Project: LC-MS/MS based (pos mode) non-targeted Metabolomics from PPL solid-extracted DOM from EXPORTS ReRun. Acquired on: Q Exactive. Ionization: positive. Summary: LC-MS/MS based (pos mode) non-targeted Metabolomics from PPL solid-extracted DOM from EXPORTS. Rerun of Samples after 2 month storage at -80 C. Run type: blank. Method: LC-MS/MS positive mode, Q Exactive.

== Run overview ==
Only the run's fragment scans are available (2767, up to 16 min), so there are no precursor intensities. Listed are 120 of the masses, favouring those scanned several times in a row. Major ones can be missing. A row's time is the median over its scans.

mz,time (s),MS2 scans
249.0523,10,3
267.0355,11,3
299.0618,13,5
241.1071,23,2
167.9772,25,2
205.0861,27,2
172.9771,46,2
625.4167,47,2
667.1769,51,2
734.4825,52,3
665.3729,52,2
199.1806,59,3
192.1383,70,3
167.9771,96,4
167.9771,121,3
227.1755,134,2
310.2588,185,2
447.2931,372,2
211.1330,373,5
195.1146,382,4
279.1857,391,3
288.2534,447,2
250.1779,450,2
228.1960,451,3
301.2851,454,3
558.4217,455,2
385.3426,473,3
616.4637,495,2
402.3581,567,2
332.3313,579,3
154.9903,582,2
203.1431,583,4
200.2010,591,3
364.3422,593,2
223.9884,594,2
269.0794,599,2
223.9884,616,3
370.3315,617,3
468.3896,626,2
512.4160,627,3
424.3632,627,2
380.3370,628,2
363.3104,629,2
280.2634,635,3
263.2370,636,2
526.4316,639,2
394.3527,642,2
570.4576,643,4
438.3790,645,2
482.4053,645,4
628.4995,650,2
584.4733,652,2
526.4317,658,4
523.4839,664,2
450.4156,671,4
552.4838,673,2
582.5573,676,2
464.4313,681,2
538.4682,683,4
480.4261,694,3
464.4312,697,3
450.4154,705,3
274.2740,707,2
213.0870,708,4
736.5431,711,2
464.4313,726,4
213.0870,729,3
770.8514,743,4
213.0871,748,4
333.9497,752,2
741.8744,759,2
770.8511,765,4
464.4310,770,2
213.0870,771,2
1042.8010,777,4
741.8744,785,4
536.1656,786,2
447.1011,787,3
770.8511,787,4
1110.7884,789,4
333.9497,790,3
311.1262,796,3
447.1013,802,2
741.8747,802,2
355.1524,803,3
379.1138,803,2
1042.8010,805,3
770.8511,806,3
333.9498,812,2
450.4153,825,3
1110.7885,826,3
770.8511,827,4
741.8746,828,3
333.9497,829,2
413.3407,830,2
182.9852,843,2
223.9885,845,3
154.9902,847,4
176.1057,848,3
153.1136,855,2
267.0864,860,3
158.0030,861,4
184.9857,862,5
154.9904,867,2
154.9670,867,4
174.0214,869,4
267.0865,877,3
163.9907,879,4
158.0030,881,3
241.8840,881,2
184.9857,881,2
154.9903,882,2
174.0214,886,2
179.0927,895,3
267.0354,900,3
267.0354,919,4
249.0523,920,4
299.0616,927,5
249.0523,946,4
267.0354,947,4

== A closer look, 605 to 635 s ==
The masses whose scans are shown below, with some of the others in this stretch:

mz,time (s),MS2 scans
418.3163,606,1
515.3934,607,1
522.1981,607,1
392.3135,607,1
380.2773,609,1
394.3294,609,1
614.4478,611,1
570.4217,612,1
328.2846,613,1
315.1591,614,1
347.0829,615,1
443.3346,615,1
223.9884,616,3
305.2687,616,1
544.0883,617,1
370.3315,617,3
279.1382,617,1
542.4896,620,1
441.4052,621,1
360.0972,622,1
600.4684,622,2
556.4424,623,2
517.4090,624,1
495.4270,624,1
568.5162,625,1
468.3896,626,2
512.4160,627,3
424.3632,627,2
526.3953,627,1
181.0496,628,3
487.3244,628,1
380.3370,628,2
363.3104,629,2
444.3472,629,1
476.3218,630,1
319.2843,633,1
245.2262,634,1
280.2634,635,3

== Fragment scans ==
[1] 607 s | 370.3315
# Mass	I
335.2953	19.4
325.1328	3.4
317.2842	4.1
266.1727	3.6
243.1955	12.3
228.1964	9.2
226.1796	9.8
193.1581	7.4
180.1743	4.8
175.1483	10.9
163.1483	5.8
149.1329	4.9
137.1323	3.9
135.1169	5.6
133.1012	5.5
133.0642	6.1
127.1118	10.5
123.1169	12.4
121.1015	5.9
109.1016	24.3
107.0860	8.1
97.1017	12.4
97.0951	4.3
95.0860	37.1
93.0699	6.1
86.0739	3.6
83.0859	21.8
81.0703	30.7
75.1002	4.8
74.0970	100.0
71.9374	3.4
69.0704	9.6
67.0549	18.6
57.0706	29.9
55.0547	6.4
Composition C22H44NO3+; not identified further. Confidence 1.00.
Peak formulas, by exact mass: 55.0547: C4H7+ | 57.0706: C4H9+ | 67.0549: C5H7+ | 69.0704: C5H9+ | 81.0703: C6H9+ | 83.0859: C6H11+ | 93.0699: C7H9+ | 95.0860: C7H11+ | 97.1017: C7H13+ | 107.0860: C8H11+ | 109.1016: C8H13+ | 121.1015: C9H13+ | 123.1169: C9H15+ | 127.1118: C8H15O+ | 133.0642: C9H9O+ | 133.1012: C10H13+ | 135.1169: C10H15+ | 149.1329: C11H17+ | 163.1483: C12H19+ | 175.1483: C13H19+ | 180.1743: C12H22N+ | 228.1964: C13H26NO2+ | 243.1955: C14H27O3+ | 317.2842: C22H37O+ loss of 2 H2O + NH3 | 335.2953: C22H39O2+ loss of H2O + NH3

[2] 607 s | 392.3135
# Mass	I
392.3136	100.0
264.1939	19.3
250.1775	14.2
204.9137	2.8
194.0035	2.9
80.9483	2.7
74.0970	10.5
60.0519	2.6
Composition C22H43NNaO3+; not identified further. This ion alone may not settle the call. Confidence 0.97.
Peak formulas, by exact mass: 74.0970: C4H12N+ | 250.1775: C13H25NNaO2+ | 264.1939: C14H27NNaO2+ | 392.3136: C22H43NNaO3+ precursor

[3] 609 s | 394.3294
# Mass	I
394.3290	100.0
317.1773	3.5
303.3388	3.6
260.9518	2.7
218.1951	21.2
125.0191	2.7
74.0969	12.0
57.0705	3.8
Composition C22H45NNaO3+; not identified further. This ion alone may not settle the call.

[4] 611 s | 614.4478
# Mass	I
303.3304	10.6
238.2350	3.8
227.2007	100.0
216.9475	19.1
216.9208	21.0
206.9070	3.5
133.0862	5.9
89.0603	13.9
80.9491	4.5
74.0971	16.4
Tentatively CCCCCCCCCCCC(=O)OCCOCCOCCOCCOCCOCCOCCOCCOCCO or a related isomer (C30H60O11, [M+NH4]+). Confidence 0.65. Class: Fatty Acyls.
Peak formulas, by exact mass: 89.0603: C4H9O2+ | 133.0862: C6H13O3+ | 227.2007: C14H27O2+

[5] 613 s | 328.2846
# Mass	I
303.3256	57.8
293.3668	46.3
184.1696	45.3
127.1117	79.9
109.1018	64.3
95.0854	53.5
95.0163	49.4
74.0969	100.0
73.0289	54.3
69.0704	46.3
Composition C19H38NO3+; not identified further. Confidence 0.91.
Candidates for C19H37NO3 [M+H]+, with the chance of each: 11-(octanoylamino)undecanoic acid, CCCCCCCC(=O)NCCCCCCCCCCC(=O)O, p=0.24 | something else, p=0.76
Peak formulas, by exact mass: 69.0704: C5H9+ | 73.0289: C3H5O2+ | 74.0969: C4H12N+ | 95.0854: C7H11+ | 109.1018: C8H13+ | 127.1117: C8H15O+ | 184.1696: C11H22NO+

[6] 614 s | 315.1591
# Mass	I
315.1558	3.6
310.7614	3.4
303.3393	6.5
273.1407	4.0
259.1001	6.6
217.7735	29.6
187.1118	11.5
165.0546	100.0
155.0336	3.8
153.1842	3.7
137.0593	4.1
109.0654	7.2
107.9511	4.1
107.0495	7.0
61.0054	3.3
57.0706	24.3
Likely formula C19H22O4 ([M+H]+, ion C19H23O4+). Confidence 0.92.
Peak formulas, by exact mass: 57.0706: C4H9+ | 107.0495: C7H7O+ | 109.0654: C7H9O+ | 137.0593: C8H9O2+ | 165.0546: C9H9O3+ | 187.1118: C13H15O+

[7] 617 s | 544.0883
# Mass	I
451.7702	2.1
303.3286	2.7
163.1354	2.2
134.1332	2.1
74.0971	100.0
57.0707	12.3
Fragments with one fitting formula: 74.0971 C4H12N+. Tentative formulas, best first: C28H18NO11+ 0.34. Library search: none.

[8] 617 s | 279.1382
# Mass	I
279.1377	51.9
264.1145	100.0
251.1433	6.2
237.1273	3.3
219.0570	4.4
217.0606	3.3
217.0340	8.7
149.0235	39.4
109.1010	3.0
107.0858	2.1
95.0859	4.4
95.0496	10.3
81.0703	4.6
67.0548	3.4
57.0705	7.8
Composition C19H19O2+; not identified further. Confidence 1.00.
Peak formulas, by exact mass: 57.0705: C4H9+ | 81.0703: C6H9+ | 95.0496: C6H7O+ | 95.0859: C7H11+ | 251.1433: C18H19O+ loss of CO | 264.1145: C18H16O2+• | 279.1377: C19H19O2+ precursor

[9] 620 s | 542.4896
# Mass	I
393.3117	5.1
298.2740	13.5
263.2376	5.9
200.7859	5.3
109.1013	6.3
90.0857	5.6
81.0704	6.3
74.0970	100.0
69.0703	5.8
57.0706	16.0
Fragments with one fitting formula: 109.1013 C8H13+, 81.0704 C6H9+, 74.0970 C4H12N+, 69.0703 C5H9+. Tentative formulas, best first: C31H64N3O4+ 0.19. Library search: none.

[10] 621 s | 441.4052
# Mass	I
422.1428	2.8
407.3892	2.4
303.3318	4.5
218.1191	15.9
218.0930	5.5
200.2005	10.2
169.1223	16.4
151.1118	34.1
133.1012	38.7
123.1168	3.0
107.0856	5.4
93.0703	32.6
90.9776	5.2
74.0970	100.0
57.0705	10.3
C26H53N2O3+ fits the precursor's mass; [M+H]+ of C26H52N2O3. Structure not assigned.
Peak formulas, by exact mass: 57.0705: C4H9+ | 74.0970: C4H12N+ | 93.0703: C7H9+ | 107.0856: C8H11+ | 133.1012: C10H13+ | 151.1118: C10H15O+ | 169.1223: C10H17O2+ | 200.2005: C12H26NO+

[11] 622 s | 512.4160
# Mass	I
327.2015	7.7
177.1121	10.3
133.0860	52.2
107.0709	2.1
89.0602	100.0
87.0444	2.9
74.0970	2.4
Likely formula C26H54O8 ([M+NH4]+, ion C26H58NO8+). Confidence 0.96. Class: Organooxygen compounds.
Peak formulas, by exact mass: 89.0602: C4H9O2+ | 133.0860: C6H13O3+ | 177.1121: C8H17O4+ | 327.2015: C14H31O8+

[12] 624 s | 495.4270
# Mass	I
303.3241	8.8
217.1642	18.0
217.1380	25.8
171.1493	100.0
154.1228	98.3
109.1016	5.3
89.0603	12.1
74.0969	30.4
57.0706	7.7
Ion formula probably C28H55N4O3+. Confidence 0.68.
Peak formulas, by exact mass: 57.0706: C4H9+ | 74.0969: C4H12N+ | 109.1016: C8H13+ | 154.1228: C9H16NO+ | 171.1493: C9H19N2O+

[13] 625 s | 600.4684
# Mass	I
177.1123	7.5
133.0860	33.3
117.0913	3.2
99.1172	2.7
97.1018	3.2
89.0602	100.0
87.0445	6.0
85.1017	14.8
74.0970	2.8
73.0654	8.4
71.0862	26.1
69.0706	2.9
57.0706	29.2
C30H62O10, seen as [M+NH4]+. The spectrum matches Polidocanol, CCCCCCCCCCCCOCCOCCOCCOCCOCCOCCOCCOCCOCCO (MSI level 2). Chain isomers are possible. Compound class: Organic oxygen compounds / Organooxygen compounds.
Peak formulas, by exact mass: 57.0706: C4H9+ | 69.0706: C5H9+ | 71.0862: C5H11+ | 73.0654: C4H9O+ | 85.1017: C6H13+ | 87.0445: C4H7O2+ | 89.0602: C4H9O2+ | 97.1018: C7H13+ | 99.1172: C7H15+ | 117.0913: C6H13O2+ | 133.0860: C6H13O3+ | 177.1123: C8H17O4+

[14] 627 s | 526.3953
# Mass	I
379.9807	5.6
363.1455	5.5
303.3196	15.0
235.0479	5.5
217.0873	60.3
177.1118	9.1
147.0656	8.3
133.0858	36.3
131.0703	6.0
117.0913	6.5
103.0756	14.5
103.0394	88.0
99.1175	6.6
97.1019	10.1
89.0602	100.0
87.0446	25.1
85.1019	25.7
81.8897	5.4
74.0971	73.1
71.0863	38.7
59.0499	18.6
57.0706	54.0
Composition C26H56NO9+; not identified further. Confidence 0.96. Class: Carboxylic acids and derivatives.
Peak formulas, by exact mass: 57.0706: C4H9+ | 59.0499: C3H7O+ | 71.0863: C5H11+ | 85.1019: C6H13+ | 87.0446: C4H7O2+ | 89.0602: C4H9O2+ | 97.1019: C7H13+ | 99.1175: C7H15+ | 103.0394: C4H7O3+ | 103.0756: C5H11O2+ | 117.0913: C6H13O2+ | 131.0703: C6H11O3+ | 133.0858: C6H13O3+ | 147.0656: C6H11O4+ | 177.1118: C8H17O4+ | 217.0873: C13H13O3+

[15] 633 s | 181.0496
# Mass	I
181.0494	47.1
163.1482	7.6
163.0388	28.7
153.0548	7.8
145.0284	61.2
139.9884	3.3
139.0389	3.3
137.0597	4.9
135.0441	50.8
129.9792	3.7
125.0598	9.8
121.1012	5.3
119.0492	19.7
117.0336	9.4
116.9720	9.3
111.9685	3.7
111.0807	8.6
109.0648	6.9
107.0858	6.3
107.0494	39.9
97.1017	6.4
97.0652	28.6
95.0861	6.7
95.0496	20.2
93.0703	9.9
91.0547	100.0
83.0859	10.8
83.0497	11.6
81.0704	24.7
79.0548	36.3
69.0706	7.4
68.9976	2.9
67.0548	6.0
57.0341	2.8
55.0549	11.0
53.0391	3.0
Composition C9H9O4+; not identified further. Confidence 1.00.
Peak formulas, by exact mass: 67.0548: C5H7+ | 79.0548: C6H7+ | 81.0704: C6H9+ loss of C3O4 | 83.0497: C5H7O+ loss of C4H2O3 | 91.0547: C7H7+ loss of C2H2O4 | 93.0703: C7H9+ loss of C2O4 | 95.0496: C6H7O+ loss of C3H2O3 | 97.0652: C6H9O+ loss of C3O3 | 107.0494: C7H7O+ loss of C2H2O3 | 109.0648: C7H9O+ loss of C2O3 | 117.0336: C8H5O+ loss of CH2O2 + H2O | 119.0492: C8H7O+ loss of CH2O3 | 125.0598: C7H9O2+ loss of C2O2 | 135.0441: C8H7O2+ loss of CH2O2 | 137.0597: C8H9O2+ loss of CO2 | 145.0284: C9H5O2+ loss of 2 H2O | 153.0548: C8H9O3+ loss of CO | 163.0388: C9H7O3+ loss of H2O | 181.0494: C9H9O4+ precursor

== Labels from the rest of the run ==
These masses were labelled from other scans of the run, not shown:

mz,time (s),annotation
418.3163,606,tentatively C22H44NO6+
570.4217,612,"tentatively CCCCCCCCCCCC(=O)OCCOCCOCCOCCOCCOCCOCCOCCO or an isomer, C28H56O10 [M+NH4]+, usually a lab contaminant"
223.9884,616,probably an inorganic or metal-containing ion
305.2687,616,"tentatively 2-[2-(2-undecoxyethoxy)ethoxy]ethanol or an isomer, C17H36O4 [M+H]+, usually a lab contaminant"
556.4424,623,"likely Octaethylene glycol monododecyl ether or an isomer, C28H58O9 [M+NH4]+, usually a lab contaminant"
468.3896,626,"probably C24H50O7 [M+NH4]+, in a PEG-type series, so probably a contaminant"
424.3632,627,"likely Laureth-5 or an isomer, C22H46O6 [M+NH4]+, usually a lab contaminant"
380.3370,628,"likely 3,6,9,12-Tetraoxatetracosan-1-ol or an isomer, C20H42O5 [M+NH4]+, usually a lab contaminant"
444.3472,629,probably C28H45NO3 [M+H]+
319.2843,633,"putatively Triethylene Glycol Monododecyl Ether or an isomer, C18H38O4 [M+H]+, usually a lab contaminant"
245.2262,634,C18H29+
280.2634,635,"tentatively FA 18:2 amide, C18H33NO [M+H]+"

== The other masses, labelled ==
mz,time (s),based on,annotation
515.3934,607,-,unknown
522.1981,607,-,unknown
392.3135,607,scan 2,probably C22H43NNaO3+
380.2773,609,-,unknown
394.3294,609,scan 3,probably C22H45NNaO3+
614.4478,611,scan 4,"tentatively CCCCCCCCCCCC(=O)OCCOCCOCCOCCOCCOCCOCCOCCOCCO or an isomer, C30H60O11 [M+NH4]+, usually a lab contaminant"
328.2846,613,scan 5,C19H38NO3+
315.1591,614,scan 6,probably C19H22O4 [M+H]+
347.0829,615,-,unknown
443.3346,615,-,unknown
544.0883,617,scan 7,unknown
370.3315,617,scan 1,C22H44NO3+
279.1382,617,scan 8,C19H19O2+
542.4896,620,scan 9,unknown
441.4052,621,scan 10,probably C26H52N2O3 [M+H]+
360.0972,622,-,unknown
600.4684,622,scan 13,"putatively Polidocanol or an isomer, C30H62O10 [M+NH4]+, usually a lab contaminant"
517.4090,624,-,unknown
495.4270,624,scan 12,tentatively C28H55N4O3+
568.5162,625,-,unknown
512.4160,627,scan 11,"probably C26H54O8 [M+NH4]+, in a PEG-type series, so probably a contaminant"
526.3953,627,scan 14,C26H56NO9+
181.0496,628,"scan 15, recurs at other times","C9H9O4+ (perhaps background, or a peak's tail)"
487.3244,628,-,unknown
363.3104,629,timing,"probably [M+H]+ of the molecule that gives 380.3370 (likely 3,6,9,12-Tetraoxatetracosan-1-ol or an isomer), usually a lab contaminant"
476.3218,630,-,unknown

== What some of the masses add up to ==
- At 628 s, 2 masses probably come from one molecule, likely 3,6,9,12-Tetraoxatetracosan-1-ol or an isomer (C20H42O5), usually a lab contaminant: 380.3370 [M+NH4]+ and 363.3104 [M+H]+.